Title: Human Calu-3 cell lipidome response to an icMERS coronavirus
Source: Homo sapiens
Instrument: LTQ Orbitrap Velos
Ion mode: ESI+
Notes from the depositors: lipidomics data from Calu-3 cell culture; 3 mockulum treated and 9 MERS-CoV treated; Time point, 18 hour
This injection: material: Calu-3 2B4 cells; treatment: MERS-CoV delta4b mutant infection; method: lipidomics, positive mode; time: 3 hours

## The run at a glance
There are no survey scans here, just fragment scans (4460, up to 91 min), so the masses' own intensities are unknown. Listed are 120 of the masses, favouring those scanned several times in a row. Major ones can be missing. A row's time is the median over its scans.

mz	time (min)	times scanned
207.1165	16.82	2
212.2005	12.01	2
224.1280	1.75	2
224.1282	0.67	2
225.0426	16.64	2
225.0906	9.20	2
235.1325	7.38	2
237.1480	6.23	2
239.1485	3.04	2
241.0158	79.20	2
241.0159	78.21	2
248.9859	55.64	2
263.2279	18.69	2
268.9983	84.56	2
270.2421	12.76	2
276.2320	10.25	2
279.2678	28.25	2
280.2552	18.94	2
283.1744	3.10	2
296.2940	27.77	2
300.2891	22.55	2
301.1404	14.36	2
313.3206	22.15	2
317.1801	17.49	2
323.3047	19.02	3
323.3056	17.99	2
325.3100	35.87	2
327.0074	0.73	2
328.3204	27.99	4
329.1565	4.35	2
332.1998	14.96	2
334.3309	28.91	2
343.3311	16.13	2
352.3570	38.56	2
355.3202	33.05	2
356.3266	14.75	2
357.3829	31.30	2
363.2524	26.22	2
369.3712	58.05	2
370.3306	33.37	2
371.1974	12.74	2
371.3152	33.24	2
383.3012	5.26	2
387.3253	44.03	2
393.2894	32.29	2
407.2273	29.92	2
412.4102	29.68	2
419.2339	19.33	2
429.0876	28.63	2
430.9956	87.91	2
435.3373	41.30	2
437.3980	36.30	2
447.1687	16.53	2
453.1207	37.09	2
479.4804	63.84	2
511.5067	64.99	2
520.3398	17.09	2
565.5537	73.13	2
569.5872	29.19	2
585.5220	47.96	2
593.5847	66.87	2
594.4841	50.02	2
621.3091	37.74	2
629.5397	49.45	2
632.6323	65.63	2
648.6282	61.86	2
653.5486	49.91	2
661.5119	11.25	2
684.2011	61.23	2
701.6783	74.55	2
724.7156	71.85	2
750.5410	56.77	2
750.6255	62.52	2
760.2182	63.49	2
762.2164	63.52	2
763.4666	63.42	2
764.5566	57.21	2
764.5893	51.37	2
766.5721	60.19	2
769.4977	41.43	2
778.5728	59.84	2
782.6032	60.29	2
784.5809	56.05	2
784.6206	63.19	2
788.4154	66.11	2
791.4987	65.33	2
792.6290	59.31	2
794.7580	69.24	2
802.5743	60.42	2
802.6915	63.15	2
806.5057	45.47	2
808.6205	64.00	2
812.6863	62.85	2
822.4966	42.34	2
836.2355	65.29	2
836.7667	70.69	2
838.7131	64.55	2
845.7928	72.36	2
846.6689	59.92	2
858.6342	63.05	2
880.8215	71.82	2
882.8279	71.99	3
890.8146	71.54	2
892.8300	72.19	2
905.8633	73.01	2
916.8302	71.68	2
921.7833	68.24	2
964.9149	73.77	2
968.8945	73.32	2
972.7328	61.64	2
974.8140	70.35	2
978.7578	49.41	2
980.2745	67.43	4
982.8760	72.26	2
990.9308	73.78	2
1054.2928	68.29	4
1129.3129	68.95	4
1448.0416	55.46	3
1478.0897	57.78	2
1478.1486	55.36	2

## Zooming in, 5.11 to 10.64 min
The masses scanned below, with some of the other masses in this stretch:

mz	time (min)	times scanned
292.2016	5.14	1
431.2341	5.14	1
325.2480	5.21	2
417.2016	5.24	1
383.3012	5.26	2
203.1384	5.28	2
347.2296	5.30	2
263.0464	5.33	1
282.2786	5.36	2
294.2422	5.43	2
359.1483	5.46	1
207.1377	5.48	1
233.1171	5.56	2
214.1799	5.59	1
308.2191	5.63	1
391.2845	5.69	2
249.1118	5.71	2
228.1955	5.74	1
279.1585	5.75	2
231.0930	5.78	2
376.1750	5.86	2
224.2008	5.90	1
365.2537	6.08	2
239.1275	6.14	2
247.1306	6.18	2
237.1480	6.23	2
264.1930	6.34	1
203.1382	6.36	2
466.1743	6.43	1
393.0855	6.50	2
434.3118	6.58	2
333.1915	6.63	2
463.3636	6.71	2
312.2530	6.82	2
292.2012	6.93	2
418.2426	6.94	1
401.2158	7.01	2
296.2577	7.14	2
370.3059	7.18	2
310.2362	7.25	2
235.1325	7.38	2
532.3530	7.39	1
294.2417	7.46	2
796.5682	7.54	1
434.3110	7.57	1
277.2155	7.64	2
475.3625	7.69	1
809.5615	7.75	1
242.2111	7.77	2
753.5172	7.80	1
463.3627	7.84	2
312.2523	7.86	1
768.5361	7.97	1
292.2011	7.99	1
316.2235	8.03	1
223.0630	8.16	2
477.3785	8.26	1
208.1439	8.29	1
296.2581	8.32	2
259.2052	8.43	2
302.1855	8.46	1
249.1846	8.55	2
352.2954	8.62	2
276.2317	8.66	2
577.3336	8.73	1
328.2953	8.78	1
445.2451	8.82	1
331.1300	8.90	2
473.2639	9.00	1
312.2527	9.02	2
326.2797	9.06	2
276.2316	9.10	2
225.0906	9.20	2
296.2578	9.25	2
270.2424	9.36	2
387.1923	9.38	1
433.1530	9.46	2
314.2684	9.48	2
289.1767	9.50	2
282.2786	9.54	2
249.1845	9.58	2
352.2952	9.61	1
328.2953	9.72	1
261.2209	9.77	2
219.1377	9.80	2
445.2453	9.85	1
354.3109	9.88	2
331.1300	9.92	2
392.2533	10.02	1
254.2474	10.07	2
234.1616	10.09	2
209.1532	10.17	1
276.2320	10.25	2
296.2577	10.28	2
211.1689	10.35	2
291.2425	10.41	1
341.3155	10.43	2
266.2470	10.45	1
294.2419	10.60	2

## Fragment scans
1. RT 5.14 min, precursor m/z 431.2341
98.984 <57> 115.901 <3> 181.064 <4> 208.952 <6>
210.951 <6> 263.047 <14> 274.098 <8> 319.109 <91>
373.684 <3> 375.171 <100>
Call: Mass differences fit C4H8 to 375.171. Formula candidates: C25H36O4P+, score 0.18.

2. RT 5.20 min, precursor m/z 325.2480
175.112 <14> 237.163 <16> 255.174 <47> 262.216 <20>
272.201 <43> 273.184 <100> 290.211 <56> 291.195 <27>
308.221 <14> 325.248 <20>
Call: Tentative composition C18H33N2O3+. This scan alone may not settle the call.
Peak formulas, by exact mass:
  325.248 C18H33N2O3+ precursor
  308.221 C18H30NO3+ loss of NH3
  290.211 C18H28NO2+ loss of H2O + NH3
  272.201 C18H26NO+ loss of 2 H2O + NH3
  262.216 C17H28NO+ loss of CH5NO2
  175.112 C12H15O+

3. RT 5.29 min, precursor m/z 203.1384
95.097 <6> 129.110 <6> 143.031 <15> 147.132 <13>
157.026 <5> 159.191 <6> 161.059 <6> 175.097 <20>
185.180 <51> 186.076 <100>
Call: Tentative composition C9H19N2O3+. This scan alone may not settle the call. Some main peaks are unassigned, so the spectrum may be mixed.

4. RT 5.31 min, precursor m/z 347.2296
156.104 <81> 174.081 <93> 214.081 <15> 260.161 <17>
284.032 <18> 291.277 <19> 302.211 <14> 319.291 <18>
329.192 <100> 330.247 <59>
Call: Tentative composition C18H32N2NaO3+. This ion alone may not settle the call.

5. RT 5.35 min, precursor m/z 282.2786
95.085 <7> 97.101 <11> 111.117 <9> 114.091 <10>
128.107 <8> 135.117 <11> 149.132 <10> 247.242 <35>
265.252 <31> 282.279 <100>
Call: A weak lead: FA 18:1 amide, C18H35NO, [M+H]+.
Peak formulas, by exact mass:
  282.279 C18H36NO+ precursor
  265.252 C18H33O+ loss of NH3
  247.242 C18H31+ loss of H2O + NH3
  149.132 C11H17+
  135.117 C10H15+
  128.107 C7H14NO+
  114.091 C6H12NO+
  111.117 C8H15+
  97.101 C7H13+
  95.085 C7H11+

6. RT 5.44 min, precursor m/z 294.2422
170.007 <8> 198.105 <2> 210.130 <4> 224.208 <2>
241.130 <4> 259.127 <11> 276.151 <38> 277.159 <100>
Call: Ion formula C18H32NO2+; adduct and structure open. This scan alone may not settle the call. Some main peaks are unassigned, so the spectrum may be mixed.

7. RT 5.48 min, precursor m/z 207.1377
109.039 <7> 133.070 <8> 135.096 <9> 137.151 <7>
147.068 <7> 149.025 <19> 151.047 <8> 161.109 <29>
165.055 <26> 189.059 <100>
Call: Ion formula C13H19O2+; adduct and structure open. This scan alone may not settle the call. Some main peaks are unassigned, so the spectrum may be mixed.

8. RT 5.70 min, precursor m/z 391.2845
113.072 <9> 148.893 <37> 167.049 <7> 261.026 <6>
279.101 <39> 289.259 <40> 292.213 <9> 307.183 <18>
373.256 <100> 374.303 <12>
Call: Tentative composition C24H39O4+. This scan alone may not settle the call. Some main peaks are unassigned, so the spectrum may be mixed.

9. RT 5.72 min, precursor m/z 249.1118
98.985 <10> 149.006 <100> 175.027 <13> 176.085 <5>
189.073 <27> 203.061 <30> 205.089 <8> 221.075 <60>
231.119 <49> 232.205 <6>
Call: Ion formula C14H17O4+; adduct and structure open. This scan alone may not settle the call. Some main peaks are unassigned, so the spectrum may be mixed.

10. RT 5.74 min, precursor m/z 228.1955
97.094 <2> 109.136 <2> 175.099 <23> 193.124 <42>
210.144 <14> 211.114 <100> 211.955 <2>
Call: Tentative composition C13H26NO2+. This scan alone may not settle the call. Some main peaks are unassigned, so the spectrum may be mixed.

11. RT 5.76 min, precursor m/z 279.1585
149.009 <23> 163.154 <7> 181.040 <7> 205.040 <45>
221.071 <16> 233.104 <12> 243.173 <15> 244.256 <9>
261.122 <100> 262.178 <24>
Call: Ion formula C16H23O4+; adduct and structure open. This scan alone may not settle the call. Some main peaks are unassigned, so the spectrum may be mixed.

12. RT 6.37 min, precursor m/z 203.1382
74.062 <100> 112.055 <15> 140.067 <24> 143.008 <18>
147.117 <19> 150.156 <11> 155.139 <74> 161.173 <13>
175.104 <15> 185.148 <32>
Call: Tentative composition C9H19N2O3+. This scan alone may not settle the call. Some main peaks are unassigned, so the spectrum may be mixed.

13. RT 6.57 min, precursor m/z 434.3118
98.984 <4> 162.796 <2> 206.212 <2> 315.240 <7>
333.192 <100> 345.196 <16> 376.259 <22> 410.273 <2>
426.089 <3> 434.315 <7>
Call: No annotation.

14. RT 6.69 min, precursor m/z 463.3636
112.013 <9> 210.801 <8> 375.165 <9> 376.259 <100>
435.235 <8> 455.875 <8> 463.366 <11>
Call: Formula candidates: C26H47N4O3+, score 0.21.

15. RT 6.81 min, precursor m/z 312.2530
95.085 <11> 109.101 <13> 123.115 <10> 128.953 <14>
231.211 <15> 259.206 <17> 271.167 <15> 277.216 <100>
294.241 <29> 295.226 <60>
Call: Ion formula C18H34NO3+; adduct and structure open. This scan alone may not settle the call.
Peak formulas, by exact mass:
  295.226 C18H31O3+ loss of NH3
  277.216 C18H29O2+ loss of H2O + NH3
  259.206 C18H27O+ loss of 2 H2O + NH3
  231.211 C17H27+
  109.101 C8H13+
  95.085 C7H11+

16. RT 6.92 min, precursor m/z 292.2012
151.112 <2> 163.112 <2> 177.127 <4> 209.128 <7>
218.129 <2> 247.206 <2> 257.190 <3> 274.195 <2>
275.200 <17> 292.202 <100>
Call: Ion C16H26N3O2+, likely [M+H]+ of C16H25N3O2; structure open.
Peak formulas, by exact mass:
  292.202 C16H26N3O2+ precursor
  275.200 C16H25N3O+•
  218.129 C12H16N3O+ loss of C4H10O
  209.128 C11H17N2O2+ loss of C5H9N
  177.127 C12H17O+
  163.112 C11H15O+
  151.112 C10H15O+

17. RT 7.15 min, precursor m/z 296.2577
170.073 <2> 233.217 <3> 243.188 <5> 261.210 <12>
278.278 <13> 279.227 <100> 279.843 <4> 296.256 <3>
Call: Ion formula C18H34NO2+; adduct and structure open. This scan alone may not settle the call.

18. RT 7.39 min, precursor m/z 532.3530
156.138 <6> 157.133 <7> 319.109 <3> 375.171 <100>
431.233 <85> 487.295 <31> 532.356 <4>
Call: Mass differences fit C2H7N to 487.295. Low-mass fragments fit 157.133 C8H17N2O+, 156.138 C9H18NO+.

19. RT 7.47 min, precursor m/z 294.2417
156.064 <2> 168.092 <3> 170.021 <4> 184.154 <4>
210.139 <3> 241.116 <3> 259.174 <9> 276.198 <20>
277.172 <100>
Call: Ion formula C18H32NO2+; adduct and structure open. This scan alone may not settle the call. Some main peaks are unassigned, so the spectrum may be mixed.

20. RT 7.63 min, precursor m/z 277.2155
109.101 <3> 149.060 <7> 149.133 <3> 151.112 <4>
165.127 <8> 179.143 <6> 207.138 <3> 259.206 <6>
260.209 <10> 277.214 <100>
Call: Ion formula C18H29O2+; adduct and structure open.
Peak formulas, by exact mass:
  277.214 C18H29O2+ precursor
  259.206 C18H27O+ loss of H2O
  207.138 C13H19O2+ loss of C5H10
  179.143 C12H19O+ loss of C6H10O
  165.127 C11H17O+
  151.112 C10H15O+
  149.133 C11H17+
  149.060 C9H9O2+
  109.101 C8H13+

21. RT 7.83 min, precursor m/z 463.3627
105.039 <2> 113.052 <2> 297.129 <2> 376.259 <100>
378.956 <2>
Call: Formula candidates: C26H47N4O3+, score 0.10.

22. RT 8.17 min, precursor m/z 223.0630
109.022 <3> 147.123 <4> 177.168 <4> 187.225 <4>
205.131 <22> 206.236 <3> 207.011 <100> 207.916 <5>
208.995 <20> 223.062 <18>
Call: Likely siloxane background ion. This scan alone may not settle the call.

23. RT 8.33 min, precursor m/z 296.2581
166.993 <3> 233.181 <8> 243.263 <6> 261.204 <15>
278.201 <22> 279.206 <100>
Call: Ion formula C18H34NO2+; adduct and structure open. This scan alone may not settle the call. Some main peaks are unassigned, so the spectrum may be mixed.

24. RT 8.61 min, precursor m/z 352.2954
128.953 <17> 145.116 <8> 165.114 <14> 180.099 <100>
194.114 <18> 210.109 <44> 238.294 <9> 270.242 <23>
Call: Tentative composition C20H38N3O2+. This scan alone may not settle the call.

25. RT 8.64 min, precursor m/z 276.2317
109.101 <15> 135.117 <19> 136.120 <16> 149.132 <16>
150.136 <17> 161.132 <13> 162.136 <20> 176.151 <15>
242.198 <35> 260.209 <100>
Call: Ion formula C18H30NO+; adduct and structure open. This scan alone may not settle the call. Some main peaks are unassigned, so the spectrum may be mixed.

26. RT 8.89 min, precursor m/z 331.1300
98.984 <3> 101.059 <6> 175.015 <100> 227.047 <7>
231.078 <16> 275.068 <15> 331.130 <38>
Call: Tentative composition C15H24O6P+.
Ranked candidates for C15H23O6P [M+H]+:
  CCCCOP(=O)(OCC1(CO)COC1)Oc1ccccc1 (in silico), p=15%
  other, p=85%
Peak formulas, by exact mass:
  331.130 C15H24O6P+ precursor
  275.068 C11H16O6P+ loss of C4H8
  231.078 C10H16O4P+
  227.047 C10H12O4P+
  175.015 C6H8O4P+
  101.059 C5H9O2+

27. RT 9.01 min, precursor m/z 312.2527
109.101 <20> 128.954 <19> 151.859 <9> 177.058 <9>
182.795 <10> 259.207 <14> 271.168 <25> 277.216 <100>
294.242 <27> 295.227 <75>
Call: Ion formula C18H34NO3+; adduct and structure open. This scan alone may not settle the call.
Peak formulas, by exact mass:
  295.227 C18H31O3+ loss of NH3
  294.242 C18H32NO2+ loss of H2O
  277.216 C18H29O2+ loss of H2O + NH3
  109.101 C8H13+

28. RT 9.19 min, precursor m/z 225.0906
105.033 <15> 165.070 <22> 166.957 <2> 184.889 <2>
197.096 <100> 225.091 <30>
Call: Tentatively methyl 2-hydroxy-2,2-diphenylacetate, COC(=O)C(O)(c1ccccc1)c1ccccc1 (C15H14O3, [M+H-H2O]+).
Ranked candidates for C15H14O3 [M+H-H2O]+:
  methyl 2-hydroxy-2,2-diphenylacetate, COC(=O)C(O)(c1ccccc1)c1ccccc1, p=69%
  other, p=31%
Peak formulas, by exact mass:
  225.091 C15H13O2+ precursor
  197.096 C14H13O+ loss of CO
  165.070 C13H9+ loss of C2H4O2
  105.033 C7H5O+

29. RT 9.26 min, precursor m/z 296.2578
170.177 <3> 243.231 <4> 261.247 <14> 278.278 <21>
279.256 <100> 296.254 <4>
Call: Ion formula C18H34NO2+; adduct and structure open. This scan alone may not settle the call.

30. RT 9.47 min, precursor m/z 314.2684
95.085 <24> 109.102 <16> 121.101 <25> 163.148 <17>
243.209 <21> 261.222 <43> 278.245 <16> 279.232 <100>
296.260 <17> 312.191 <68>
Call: Ion C18H36NO3+, likely [M+NH4]+ of C18H32O3; structure open.
Peak formulas, by exact mass:
  279.232 C18H31O2+ loss of H2O + NH3
  261.222 C18H29O+ loss of 2 H2O + NH3
  163.148 C12H19+
  121.101 C9H13+
  109.102 C8H13+
  95.085 C7H11+

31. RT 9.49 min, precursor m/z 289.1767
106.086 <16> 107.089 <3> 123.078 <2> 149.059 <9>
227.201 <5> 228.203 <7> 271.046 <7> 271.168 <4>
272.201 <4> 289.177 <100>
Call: Ion formula C16H26NaO3+; adduct and structure open. This ion alone may not settle the call.

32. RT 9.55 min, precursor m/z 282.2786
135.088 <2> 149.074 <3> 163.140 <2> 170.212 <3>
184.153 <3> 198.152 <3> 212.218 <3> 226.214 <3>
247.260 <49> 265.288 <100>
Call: Ion formula C18H36NO+; adduct and structure open. This scan alone may not settle the call. Some main peaks are unassigned, so the spectrum may be mixed.

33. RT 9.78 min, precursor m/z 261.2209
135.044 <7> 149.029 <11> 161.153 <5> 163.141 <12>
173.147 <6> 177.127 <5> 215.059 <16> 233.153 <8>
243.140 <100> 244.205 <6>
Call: Ion formula C18H29O+; adduct and structure open. This scan alone may not settle the call. Some main peaks are unassigned, so the spectrum may be mixed.

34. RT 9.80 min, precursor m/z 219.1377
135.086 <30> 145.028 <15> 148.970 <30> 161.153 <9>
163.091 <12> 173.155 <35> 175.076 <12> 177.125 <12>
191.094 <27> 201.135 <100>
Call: Ion formula C14H19O2+; adduct and structure open. This scan alone may not settle the call. Some main peaks are unassigned, so the spectrum may be mixed.

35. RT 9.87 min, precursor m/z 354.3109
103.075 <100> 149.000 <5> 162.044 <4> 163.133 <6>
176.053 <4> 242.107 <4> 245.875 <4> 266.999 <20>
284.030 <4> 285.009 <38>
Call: Likely siloxane background ion. This scan alone may not settle the call.

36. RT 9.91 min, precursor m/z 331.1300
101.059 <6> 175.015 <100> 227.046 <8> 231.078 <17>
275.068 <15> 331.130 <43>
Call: Tentative composition C15H24O6P+.
Ranked candidates for C15H23O6P [M+H]+:
  CCCCOP(=O)(OCC1(CO)COC1)Oc1ccccc1 (in silico), p=15%
  other, p=85%
Peak formulas, by exact mass:
  331.130 C15H24O6P+ precursor
  275.068 C11H16O6P+ loss of C4H8
  231.078 C10H16O4P+
  227.046 C10H12O4P+
  175.015 C6H8O4P+
  101.059 C5H9O2+

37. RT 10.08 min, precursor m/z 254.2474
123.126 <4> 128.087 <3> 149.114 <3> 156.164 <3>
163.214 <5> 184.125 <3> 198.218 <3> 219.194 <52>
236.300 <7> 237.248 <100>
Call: Ion formula C16H32NO+; adduct and structure open. This scan alone may not settle the call. Some main peaks are unassigned, so the spectrum may be mixed.

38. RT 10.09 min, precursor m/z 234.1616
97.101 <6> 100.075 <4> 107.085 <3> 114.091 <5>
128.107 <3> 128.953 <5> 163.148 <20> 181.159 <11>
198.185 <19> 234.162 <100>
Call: Tentative composition C12H25ClNO+.
Peak formulas, by exact mass:
  234.162 C12H25ClNO+ precursor
  198.185 C12H24NO+ loss of HCl
  128.107 C7H14NO+
  114.091 C6H12NO+
  107.085 C8H11+
  100.075 C5H10NO+
  97.101 C7H13+

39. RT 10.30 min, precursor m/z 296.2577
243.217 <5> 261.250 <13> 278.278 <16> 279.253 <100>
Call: Tentative composition C18H34NO2+. This ion alone may not settle the call. Some main peaks are unassigned, so the spectrum may be mixed.

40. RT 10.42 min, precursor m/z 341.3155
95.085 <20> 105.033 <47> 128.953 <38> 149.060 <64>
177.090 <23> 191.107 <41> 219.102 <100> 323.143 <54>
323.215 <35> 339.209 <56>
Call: Tentative composition C20H41N2O2+. This scan alone may not settle the call.

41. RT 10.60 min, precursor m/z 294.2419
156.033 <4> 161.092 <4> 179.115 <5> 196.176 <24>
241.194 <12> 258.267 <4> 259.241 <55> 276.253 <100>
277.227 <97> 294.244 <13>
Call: Ion formula C18H32NO2+; adduct and structure open. This scan alone may not settle the call. Some main peaks are unassigned, so the spectrum may be mixed.

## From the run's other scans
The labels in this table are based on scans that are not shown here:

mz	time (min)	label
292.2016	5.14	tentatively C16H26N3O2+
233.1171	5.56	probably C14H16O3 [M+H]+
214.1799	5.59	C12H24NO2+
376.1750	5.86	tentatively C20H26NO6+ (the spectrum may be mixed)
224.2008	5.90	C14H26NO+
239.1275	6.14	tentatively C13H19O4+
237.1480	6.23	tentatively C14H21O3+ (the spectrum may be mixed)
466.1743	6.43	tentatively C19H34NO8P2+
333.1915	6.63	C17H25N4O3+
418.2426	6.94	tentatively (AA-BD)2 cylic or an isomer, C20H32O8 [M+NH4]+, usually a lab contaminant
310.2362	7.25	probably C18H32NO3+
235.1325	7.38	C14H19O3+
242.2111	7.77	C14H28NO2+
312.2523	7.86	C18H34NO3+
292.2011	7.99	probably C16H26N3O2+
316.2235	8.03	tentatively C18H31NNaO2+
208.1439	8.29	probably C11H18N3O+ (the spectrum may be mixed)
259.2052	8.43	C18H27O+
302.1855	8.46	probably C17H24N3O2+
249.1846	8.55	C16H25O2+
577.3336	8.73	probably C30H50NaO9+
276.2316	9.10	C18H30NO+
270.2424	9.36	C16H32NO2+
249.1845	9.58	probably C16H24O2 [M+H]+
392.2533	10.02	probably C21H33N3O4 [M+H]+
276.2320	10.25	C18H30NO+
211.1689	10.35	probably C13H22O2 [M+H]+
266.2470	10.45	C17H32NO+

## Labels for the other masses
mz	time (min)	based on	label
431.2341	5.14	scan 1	unlabelled
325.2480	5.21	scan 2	tentatively C18H33N2O3+
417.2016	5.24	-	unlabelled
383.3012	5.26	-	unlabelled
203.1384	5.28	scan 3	tentatively C9H19N2O3+ (the spectrum may be mixed)
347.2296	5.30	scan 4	tentatively C18H32N2NaO3+
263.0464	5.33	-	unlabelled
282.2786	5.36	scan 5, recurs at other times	tentatively FA 18:1 amide, C18H35NO [M+H]+, usually a lab contaminant (perhaps background, or a peak's tail)
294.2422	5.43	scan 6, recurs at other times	probably C18H32NO2+ (the spectrum may be mixed) (perhaps background, or a peak's tail)
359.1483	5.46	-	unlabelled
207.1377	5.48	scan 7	probably C13H19O2+ (the spectrum may be mixed)
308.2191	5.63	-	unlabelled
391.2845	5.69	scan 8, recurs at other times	tentatively C24H39O4+ (the spectrum may be mixed) (perhaps background, or a peak's tail)
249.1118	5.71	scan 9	probably C14H17O4+ (the spectrum may be mixed)
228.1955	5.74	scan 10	tentatively C13H26NO2+ (the spectrum may be mixed)
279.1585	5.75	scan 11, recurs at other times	probably C16H23O4+ (the spectrum may be mixed) (perhaps background, or a peak's tail)
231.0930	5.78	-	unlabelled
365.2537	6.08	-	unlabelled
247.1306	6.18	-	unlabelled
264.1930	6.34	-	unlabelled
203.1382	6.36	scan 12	tentatively C9H19N2O3+ (the spectrum may be mixed)
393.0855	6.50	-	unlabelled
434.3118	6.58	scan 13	unlabelled
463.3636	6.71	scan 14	unlabelled
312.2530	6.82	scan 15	probably C18H34NO3+
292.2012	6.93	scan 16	probably C16H25N3O2 [M+H]+
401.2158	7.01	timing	probably [M+H]+ of the molecule that gives 418.2426 (tentatively (AA-BD)2 cylic or an isomer), usually a lab contaminant
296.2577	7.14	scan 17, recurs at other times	probably C18H34NO2+ (perhaps background, or a peak's tail)
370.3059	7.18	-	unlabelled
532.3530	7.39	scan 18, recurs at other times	unlabelled (perhaps background, or a peak's tail)
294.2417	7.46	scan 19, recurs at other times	probably C18H32NO2+ (the spectrum may be mixed) (perhaps background, or a peak's tail)
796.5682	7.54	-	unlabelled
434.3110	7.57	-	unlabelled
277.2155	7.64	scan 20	C18H29O2+
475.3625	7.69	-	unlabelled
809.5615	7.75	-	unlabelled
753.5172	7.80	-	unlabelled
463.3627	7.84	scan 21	unlabelled
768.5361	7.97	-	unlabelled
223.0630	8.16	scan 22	probably a siloxane background ion
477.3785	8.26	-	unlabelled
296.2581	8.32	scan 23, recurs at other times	probably C18H34NO2+ (the spectrum may be mixed) (perhaps background, or a peak's tail)
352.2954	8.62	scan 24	tentatively C20H38N3O2+
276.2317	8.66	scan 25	probably C18H30NO+ (the spectrum may be mixed)
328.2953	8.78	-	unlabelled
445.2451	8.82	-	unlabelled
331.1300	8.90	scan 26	tentatively C15H24O6P+
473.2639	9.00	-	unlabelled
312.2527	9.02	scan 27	probably C18H34NO3+
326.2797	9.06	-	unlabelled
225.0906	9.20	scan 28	tentatively methyl 2-hydroxy-2,2-diphenylacetate, C15H14O3 [M+H-H2O]+
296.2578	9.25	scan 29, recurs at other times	probably C18H34NO2+ (perhaps background, or a peak's tail)
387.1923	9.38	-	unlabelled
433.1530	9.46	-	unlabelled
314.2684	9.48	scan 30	probably C18H32O3 [M+NH4]+
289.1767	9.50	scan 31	probably C16H26NaO3+
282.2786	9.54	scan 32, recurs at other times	probably C18H36NO+ (the spectrum may be mixed) (perhaps background, or a peak's tail)
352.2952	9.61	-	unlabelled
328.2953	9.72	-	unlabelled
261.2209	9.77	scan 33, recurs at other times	probably C18H29O+ (the spectrum may be mixed) (perhaps background, or a peak's tail)
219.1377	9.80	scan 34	probably C14H19O2+ (the spectrum may be mixed)
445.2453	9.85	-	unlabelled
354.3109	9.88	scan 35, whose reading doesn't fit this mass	unlabelled
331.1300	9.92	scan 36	tentatively C15H24O6P+
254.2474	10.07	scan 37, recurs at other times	probably C16H32NO+ (the spectrum may be mixed) (perhaps background, or a peak's tail)
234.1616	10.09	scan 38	tentatively C12H25ClNO+
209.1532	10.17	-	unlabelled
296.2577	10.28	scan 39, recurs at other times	tentatively C18H34NO2+ (the spectrum may be mixed) (perhaps background, or a peak's tail)
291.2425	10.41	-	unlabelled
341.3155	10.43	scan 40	tentatively C20H41N2O2+
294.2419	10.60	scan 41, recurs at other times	probably C18H32NO2+ (the spectrum may be mixed) (perhaps background, or a peak's tail)

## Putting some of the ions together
- At 6.94 min, 2 masses probably come from one molecule, tentatively (AA-BD)2 cylic or an isomer (C20H32O8), usually a lab contaminant: 418.2426 [M+NH4]+ and 401.2158 [M+H]+.